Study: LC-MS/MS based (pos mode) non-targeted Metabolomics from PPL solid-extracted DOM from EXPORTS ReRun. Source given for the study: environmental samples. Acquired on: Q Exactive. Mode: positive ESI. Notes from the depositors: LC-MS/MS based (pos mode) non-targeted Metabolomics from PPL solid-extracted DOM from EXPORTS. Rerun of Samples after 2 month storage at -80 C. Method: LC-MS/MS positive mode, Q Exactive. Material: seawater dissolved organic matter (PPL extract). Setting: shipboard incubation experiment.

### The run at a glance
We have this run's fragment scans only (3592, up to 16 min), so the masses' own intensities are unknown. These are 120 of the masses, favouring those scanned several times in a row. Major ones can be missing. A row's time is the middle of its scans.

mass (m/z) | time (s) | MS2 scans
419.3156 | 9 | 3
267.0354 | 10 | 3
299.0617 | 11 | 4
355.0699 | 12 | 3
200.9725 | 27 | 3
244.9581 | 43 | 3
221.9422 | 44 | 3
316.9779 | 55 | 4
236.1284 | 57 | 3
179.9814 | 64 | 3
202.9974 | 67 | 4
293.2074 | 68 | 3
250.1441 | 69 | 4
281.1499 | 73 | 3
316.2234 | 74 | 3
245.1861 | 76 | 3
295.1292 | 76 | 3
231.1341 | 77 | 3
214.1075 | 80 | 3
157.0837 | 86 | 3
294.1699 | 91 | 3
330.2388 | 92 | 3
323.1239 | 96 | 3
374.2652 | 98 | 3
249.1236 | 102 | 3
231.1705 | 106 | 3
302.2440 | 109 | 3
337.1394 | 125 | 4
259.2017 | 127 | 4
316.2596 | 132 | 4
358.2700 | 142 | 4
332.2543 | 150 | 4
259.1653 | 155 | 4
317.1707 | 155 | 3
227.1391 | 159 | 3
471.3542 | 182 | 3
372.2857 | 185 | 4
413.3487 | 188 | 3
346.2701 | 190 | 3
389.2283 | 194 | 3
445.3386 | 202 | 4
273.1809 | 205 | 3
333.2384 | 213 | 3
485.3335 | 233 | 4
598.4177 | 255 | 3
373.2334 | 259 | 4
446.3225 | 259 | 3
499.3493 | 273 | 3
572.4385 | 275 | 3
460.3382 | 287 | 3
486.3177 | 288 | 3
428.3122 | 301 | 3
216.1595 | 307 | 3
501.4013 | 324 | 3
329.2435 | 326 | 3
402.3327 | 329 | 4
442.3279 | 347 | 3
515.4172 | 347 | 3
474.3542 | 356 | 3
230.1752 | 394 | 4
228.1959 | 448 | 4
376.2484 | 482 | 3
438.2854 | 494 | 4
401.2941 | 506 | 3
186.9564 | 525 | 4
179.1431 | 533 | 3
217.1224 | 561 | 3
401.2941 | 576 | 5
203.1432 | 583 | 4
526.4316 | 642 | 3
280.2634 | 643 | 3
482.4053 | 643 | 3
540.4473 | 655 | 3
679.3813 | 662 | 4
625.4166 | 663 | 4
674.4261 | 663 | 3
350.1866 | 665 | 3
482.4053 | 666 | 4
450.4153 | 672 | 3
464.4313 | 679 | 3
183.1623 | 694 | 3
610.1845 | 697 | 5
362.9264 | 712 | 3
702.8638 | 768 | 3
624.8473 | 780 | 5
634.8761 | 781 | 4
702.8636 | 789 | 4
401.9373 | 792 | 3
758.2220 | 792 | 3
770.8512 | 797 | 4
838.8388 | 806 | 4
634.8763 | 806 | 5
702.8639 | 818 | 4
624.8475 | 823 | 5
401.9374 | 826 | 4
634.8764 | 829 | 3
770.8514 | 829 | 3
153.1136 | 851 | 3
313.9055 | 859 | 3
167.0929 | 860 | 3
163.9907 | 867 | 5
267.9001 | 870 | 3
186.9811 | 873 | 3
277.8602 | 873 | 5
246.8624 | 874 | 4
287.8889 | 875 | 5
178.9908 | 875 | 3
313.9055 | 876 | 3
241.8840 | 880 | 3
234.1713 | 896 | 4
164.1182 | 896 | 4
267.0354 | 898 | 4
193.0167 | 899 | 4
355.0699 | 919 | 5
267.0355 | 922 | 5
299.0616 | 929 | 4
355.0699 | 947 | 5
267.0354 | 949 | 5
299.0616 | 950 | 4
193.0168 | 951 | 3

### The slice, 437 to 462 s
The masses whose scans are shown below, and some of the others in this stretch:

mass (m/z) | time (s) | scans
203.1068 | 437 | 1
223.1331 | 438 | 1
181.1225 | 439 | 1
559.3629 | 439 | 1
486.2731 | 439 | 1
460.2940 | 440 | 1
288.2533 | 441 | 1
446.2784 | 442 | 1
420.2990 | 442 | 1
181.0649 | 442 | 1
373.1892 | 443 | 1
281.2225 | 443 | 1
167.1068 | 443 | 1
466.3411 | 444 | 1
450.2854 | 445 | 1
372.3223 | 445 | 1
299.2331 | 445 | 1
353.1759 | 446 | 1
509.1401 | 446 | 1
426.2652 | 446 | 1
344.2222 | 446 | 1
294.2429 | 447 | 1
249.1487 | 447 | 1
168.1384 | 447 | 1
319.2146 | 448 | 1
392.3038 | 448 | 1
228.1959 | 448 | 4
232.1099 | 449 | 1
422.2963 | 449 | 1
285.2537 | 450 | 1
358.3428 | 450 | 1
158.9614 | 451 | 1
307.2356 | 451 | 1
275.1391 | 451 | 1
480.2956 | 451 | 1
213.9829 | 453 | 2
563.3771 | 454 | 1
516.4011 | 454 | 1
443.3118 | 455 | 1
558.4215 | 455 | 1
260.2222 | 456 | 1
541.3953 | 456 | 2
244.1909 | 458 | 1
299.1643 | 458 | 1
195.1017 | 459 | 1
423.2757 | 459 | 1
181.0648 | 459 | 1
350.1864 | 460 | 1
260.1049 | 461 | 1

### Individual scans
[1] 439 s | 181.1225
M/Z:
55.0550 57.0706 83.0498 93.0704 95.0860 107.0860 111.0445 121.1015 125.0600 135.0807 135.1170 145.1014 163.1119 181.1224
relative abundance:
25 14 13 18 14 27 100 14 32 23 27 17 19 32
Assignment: Likely formula C11H16O2 ([M+H]+, ion C11H17O2+).
Peaks:
- 55.0550 C4H7+
- 57.0706 C4H9+
- 83.0498 C5H7O+
- 93.0704 C7H9+
- 95.0860 C7H11+
- 107.0860 C8H11+
- 111.0445 C6H7O2+
- 121.1015 C9H13+
- 125.0600 C7H9O2+
- 135.0807 C9H11O+
- 135.1170 C10H15+
- 145.1014 C11H13+
- 163.1119 C11H15O+
- 181.1224 precursor

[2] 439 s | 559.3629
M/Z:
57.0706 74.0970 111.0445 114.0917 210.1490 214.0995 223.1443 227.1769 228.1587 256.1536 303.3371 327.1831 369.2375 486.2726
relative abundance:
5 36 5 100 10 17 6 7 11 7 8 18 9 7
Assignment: Fragments with one fitting formula: 114.0917 C6H12NO+, 111.0445 C6H7O2+, 74.0970 C4H12N+.

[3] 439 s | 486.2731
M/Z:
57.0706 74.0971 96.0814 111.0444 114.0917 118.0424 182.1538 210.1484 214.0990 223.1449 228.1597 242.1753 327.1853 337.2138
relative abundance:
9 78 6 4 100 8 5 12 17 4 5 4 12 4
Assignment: Fragments with one fitting formula: 114.0917 C6H12NO+, 96.0814 C6H10N+, 74.0971 C4H12N+.

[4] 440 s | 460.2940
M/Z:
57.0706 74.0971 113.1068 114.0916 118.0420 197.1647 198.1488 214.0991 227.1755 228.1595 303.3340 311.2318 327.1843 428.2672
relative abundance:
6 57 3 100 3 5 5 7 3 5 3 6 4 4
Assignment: Fragments with one fitting formula: 114.0916 C6H12NO+, 74.0971 C4H12N+, 57.0706 C4H9+.

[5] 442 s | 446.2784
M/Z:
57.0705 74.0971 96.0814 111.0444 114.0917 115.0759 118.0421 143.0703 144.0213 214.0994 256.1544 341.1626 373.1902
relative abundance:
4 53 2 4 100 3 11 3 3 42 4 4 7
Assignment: Fragments with one fitting formula: 114.0917 C6H12NO+, 74.0971 C4H12N+.

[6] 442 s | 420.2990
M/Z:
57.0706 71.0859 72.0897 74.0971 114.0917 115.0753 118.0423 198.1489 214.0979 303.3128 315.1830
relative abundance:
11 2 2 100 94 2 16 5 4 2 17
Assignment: Fragments with one fitting formula: 114.0917 C6H12NO+, 74.0971 C4H12N+.

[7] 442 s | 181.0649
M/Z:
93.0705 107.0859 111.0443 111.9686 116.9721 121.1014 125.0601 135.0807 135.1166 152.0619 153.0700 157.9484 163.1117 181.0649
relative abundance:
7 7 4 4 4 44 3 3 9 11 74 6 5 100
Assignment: Tentative composition C13H9O+. This scan alone may not settle the call.
Peaks:
- 152.0619 C12H8+•
- 153.0700 C12H9+
- 181.0649 precursor
Structure candidates, most likely first:
- Fluorenone, O=C1c2ccccc2-c2ccccc21 as [M+H]+, p=0.16
- 4-phenylbenzoic-acid, O=C(O)c1ccc(-c2ccccc2)cc1 as [M+H-H2O]+, p=0.03
- something else, p=0.81

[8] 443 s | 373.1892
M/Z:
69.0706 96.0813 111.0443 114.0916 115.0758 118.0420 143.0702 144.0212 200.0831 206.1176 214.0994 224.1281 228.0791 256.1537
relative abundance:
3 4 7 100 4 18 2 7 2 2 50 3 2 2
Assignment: Fragments with one fitting formula: 114.0916 C6H12NO+, 111.0443 C6H7O2+.

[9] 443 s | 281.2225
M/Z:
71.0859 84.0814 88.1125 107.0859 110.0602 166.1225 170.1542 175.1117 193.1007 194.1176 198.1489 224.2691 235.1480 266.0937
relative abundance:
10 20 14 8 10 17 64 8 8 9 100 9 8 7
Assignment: Composition C16H29N2O2+; not identified further.
Peaks:
- 71.0859 C5H11+
- 84.0814 C5H10N+
- 88.1125 C5H14N+
- 107.0859 C8H11+
- 110.0602 C6H8NO+
- 166.1225 C10H16NO+
- 170.1542 C10H20NO+
- 194.1176 C11H16NO2+
- 198.1489 C11H20NO2+

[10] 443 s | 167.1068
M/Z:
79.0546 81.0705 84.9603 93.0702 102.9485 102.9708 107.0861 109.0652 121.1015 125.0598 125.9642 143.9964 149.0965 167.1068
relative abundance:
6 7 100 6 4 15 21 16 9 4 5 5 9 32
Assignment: Likely formula C10H14O2 ([M+H]+, ion C10H15O2+). Much of the strong signal is not assigned to this ion.

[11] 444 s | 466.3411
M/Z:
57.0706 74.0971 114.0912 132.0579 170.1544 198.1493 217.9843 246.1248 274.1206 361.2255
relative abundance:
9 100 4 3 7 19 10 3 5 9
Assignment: Fragments with one fitting formula: 170.1544 C10H20NO+, 74.0971 C4H12N+, 57.0706 C4H9+.

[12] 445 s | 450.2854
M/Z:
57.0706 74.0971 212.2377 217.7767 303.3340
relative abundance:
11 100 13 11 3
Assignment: Fragments with one fitting formula: 74.0971 C4H12N+. Ranked ion formulas (unconfirmed): C25H40NO6+, score 0.47.

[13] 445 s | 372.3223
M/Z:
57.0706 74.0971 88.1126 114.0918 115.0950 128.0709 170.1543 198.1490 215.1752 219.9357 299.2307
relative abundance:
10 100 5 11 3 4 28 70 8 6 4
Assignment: Ranked ion formulas (unconfirmed): C20H42N3O3+, score 0.85. Top candidate: [M+H]+ of C20H41N3O3. If C20H42N3O3+: assigned ions: 215.1752 C11H23N2O2+, 198.1490 C11H20NO2+, 170.1543 C10H20NO+, 114.0918 C6H12NO+, 88.1126 C5H14N+, 74.0971 C4H12N+, 57.0706 C4H9+.

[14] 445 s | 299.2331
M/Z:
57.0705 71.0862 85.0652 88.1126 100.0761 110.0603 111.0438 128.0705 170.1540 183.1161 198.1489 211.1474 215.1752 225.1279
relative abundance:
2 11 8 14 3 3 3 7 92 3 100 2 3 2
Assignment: Likely formula C16H30N2O3 ([M+H]+, ion C16H31N2O3+).
Peaks:
- 71.0862 C5H11+
- 85.0652 C5H9O+
- 88.1126 C5H14N+
- 128.0705 C6H10NO2+
- 170.1540 C10H20NO+
- 198.1489 C11H20NO2+

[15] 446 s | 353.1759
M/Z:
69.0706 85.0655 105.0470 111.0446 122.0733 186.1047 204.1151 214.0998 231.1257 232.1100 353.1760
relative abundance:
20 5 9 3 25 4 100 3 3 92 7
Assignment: Likely formula C16H30Cl2N2O2 ([M+H]+, ion C16H31Cl2N2O2+).
Peaks:
- 69.0706 C5H9+
- 85.0655 C5H9O+
- 105.0470 C5H10Cl+
- 122.0733 C5H13ClN+
- 204.1151 C10H19ClNO+
- 232.1100 C11H19ClNO2+
- 353.1760 precursor
Structure candidates for C16H30Cl2N2O2 [M+H]+, most likely first:
- O=C(CCCCC(=O)NCCCCCCl)NCCCCCCl (in silico), p=0.14
- something else, p=0.86

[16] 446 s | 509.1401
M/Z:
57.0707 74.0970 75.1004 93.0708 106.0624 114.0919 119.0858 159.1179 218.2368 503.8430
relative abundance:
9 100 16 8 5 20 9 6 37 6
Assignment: Fragments with one fitting formula: 119.0858 C9H11+, 114.0919 C6H12NO+, 74.0970 C4H12N+.

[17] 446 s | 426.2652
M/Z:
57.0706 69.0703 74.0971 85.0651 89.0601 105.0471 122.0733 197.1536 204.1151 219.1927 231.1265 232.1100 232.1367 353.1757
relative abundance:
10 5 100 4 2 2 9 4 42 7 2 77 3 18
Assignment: Fragments with one fitting formula: 74.0971 C4H12N+, 69.0703 C5H9+. Ranked ion formulas (unconfirmed): C26H36NO4+, score 0.47.

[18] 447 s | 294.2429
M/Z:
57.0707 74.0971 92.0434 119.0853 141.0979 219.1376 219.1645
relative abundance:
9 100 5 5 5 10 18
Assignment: Composition C18H32NO2+; not identified further.
Peaks:
- 57.0707 C4H9+
- 74.0971 C4H12N+
- 119.0853 C9H11+

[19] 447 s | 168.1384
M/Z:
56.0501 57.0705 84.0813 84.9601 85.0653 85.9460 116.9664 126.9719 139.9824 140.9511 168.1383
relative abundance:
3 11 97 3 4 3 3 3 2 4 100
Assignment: Likely formula C10H17NO ([M+H]+, ion C10H18NO+).
Peaks:
- 57.0705 C4H9+
- 84.0813 C5H10N+
- 85.0653 C5H9O+
- 168.1383 precursor
Structure candidates for C10H17NO [M+H]+, most likely first:
- 3-methyl-N-pent-4-ynylbutanamide, C#CCCCNC(=O)CC(C)C, p=0.05
- N-pent-4-ynylpentanamide, C#CCCCNC(=O)CCCC, p=0.05
- something else, p=0.90

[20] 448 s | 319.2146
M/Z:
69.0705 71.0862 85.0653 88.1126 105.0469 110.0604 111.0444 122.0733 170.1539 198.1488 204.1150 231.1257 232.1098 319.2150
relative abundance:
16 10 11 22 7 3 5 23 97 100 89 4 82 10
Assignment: Fragments with one fitting formula: 88.1126 C5H14N+, 85.0653 C5H9O+, 71.0862 C5H11+, 69.0705 C5H9+.

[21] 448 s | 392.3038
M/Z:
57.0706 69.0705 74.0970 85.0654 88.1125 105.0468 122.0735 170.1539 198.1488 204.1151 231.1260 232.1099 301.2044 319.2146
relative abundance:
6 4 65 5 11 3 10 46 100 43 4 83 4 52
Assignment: Fragments with one fitting formula: 170.1539 C10H20NO+, 88.1125 C5H14N+, 85.0654 C5H9O+, 74.0970 C4H12N+.

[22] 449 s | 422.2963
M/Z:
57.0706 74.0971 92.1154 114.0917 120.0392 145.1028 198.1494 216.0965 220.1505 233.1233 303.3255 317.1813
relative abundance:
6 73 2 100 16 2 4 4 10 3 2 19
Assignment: Fragments with one fitting formula: 114.0917 C6H12NO+, 74.0971 C4H12N+, 57.0706 C4H9+.

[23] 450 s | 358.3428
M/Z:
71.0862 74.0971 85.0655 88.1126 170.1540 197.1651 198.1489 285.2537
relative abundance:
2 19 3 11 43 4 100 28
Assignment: Fragments with one fitting formula: 170.1540 C10H20NO+, 88.1126 C5H14N+, 74.0971 C4H12N+. Ranked ion formulas (unconfirmed): C20H44N3O2+, score 0.47.

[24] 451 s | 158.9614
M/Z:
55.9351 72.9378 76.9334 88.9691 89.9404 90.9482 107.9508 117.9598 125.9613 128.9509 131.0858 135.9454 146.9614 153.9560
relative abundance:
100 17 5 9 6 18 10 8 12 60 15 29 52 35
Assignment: Likely salt cluster ion.

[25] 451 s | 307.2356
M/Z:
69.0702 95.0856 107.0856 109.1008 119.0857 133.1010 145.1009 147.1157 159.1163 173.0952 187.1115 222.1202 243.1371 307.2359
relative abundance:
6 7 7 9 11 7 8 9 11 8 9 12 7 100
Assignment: Likely formula C16H32N2O2 ([M+Na]+, ion C16H32N2NaO2+). Class: Fatty Acyls. This ion alone may not settle the call.
Peaks:
- 69.0702 C5H9+
- 95.0856 C7H11+
- 107.0856 C8H11+
- 109.1008 C8H13+
- 119.0857 C9H11+
- 133.1010 C10H13+
- 145.1009 C11H13+
- 159.1163 C12H15+
- 307.2359 precursor

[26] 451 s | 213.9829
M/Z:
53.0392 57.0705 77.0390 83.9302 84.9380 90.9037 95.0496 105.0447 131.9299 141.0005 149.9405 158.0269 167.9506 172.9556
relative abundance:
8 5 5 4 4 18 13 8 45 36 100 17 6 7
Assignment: Likely inorganic or metal-containing ion. This scan alone may not settle the call.

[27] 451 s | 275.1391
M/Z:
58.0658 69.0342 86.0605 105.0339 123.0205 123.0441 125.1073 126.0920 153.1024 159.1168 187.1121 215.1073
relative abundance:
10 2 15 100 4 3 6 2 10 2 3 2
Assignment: Tentative composition C15H19N2O3+. This ion alone may not settle the call.
Peaks:
- 58.0658 C3H8N+
- 86.0605 C4H8NO+
- 105.0339 C7H5O+
- 125.1073 C7H13N2+
- 153.1024 C8H13N2O+

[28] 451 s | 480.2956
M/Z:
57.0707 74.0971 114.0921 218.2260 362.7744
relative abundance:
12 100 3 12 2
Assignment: Tentative composition C26H42NO7+. This ion alone may not settle the call.
Peaks:
- 57.0707 C4H9+
- 74.0971 C4H12N+

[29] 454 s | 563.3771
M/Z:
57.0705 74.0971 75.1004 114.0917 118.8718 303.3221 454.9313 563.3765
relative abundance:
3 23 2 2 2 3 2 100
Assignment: Composition C27H56NaO10+; not identified further. This ion alone may not settle the call.

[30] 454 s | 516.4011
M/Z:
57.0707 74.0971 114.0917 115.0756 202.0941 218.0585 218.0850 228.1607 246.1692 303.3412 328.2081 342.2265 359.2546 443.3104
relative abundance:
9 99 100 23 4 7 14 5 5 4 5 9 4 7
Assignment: Fragments with one fitting formula: 115.0756 C6H11O2+, 114.0917 C6H12NO+, 74.0971 C4H12N+. Ranked ion formulas (unconfirmed): C27H54N3O6+, score 0.30.

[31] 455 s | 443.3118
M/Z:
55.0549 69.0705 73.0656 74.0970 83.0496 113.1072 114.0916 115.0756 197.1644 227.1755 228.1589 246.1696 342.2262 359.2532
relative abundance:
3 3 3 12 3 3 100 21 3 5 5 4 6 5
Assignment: Tentative composition C23H43N2O6+. This ion alone may not settle the call.
Peaks:
- 74.0970 C4H12N+
- 114.0916 C6H12NO+
- 115.0756 C6H11O2+
- 227.1755 C12H23N2O2+
- 246.1696 C12H24NO4+

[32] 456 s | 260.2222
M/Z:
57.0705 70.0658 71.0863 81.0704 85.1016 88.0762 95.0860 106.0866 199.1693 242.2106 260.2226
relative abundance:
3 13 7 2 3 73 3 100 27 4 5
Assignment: [M+H]+ of C14H29NO3, probably N,N-bis(2-hydroxyethyl)decanamide, CCCCCCCCCC(=O)N(CCO)CCO. Class: Fatty Acyls.
Peaks:
- 70.0658 C4H8N+
- 71.0863 C5H11+
- 88.0762 C4H10NO+
- 106.0866 C4H12NO2+
- 199.1693 C12H23O2+
- 260.2226 precursor
Structure candidates for C14H29NO3 [M+H]+, most likely first:
- N,N-bis(2-hydroxyethyl)decanamide, CCCCCCCCCC(=O)N(CCO)CCO, p=0.77
- something else, p=0.23

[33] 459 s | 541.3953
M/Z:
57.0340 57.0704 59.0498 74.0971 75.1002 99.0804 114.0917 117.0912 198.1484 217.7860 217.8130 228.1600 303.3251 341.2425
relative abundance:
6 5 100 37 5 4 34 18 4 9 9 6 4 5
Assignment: [M+H]+ of C27H56O10, probably PPG (9), CC(O)COC(C)COC(C)COC(C)COC(C)COC(C)COC(C)COC(C)COC(C)CO. Class: Organooxygen compounds. This scan alone may not settle the call.
Peaks:
- 57.0340 C3H5O+
- 57.0704 C4H9+
- 59.0498 C3H7O+
- 117.0912 C6H13O2+
Structure candidates for C27H56O10 [M+H]+, most likely first:
- PPG (9), CC(O)COC(C)COC(C)COC(C)COC(C)COC(C)COC(C)COC(C)COC(C)CO, p=0.87
- something else, p=0.13

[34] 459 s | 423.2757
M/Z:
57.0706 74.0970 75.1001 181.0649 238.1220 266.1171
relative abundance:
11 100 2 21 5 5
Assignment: Ranked ion formulas (unconfirmed): C25H35N4O2+, score 0.84. Top candidate: [M+H]+ of C25H34N4O2. If C25H35N4O2+: fragment formulas: 181.0649 C13H9O+, 74.0970 C4H12N+, 57.0706 C4H9+.

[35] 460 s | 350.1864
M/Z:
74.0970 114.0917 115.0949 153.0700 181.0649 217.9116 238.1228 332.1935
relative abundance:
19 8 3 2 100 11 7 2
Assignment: Tentative composition C21H24N3O2+.
Peaks:
- 74.0970 C4H12N+
- 114.0917 C6H12NO+
- 181.0649 C13H9O+
- 238.1228 C16H16NO+

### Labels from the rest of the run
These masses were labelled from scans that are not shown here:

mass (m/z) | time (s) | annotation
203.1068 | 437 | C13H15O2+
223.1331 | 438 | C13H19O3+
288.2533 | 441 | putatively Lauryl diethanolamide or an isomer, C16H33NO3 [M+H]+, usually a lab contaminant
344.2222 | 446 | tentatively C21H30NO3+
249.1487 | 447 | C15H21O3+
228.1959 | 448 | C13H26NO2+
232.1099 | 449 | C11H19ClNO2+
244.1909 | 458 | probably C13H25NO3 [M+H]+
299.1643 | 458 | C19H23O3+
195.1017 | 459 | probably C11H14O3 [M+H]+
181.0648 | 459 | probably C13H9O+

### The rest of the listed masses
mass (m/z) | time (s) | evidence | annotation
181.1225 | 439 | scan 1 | probably C11H16O2 [M+H]+
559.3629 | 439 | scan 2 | not assigned
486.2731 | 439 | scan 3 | not assigned
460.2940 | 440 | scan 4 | not assigned
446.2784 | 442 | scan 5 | not assigned
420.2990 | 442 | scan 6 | not assigned
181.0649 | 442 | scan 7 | tentatively C13H9O+
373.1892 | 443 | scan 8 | not assigned
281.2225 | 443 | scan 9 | C16H29N2O2+
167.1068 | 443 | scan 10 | probably C10H14O2 [M+H]+ (the spectrum may be mixed)
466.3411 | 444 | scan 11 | not assigned
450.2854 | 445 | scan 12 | not assigned
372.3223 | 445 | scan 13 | not assigned
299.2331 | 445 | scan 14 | probably C16H30N2O3 [M+H]+
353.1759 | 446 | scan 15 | probably C16H30Cl2N2O2 [M+H]+
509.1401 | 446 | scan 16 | not assigned
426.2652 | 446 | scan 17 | not assigned
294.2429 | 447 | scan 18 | C18H32NO2+
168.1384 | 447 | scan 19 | probably C10H17NO [M+H]+
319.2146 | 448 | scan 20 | not assigned
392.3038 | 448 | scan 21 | not assigned
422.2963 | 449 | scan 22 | not assigned
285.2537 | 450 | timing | probably [M+H]+ of the molecule that gives 307.2356 (C16H32N2O2)
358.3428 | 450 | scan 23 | not assigned
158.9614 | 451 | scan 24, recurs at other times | probably a salt cluster ion (perhaps background, or a peak's tail)
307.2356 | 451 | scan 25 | probably C16H32N2O2 [M+Na]+
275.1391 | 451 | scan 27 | tentatively C15H19N2O3+
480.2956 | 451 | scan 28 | tentatively C26H42NO7+
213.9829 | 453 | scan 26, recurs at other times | probably an inorganic or metal-containing ion (perhaps background, or a peak's tail)
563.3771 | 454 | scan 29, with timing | probably [M+Na]+ of the molecule that gives 541.3953 (likely PPG (9)), usually a lab contaminant
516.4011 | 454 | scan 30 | not assigned
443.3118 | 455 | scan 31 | tentatively C23H43N2O6+
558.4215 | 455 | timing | probably [M+NH4]+ of the molecule that gives 541.3953 (likely PPG (9)), usually a lab contaminant
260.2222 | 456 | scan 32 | likely N,N-bis(2-hydroxyethyl)decanamide, C14H29NO3 [M+H]+, usually a lab contaminant
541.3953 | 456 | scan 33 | likely PPG (9), C27H56O10 [M+H]+, usually a lab contaminant
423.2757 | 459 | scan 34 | not assigned
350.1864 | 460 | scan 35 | tentatively C21H24N3O2+
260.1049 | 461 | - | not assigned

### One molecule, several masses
- At 451 s, 2 masses probably come from one molecule, C16H32N2O2: 307.2356 [M+Na]+ and 285.2537 [M+H]+.
- At 456 s, 3 masses probably come from one molecule, likely PPG (9) (C27H56O10), usually a lab contaminant: 541.3953 [M+H]+, 563.3771 [M+Na]+ and 558.4215 [M+NH4]+.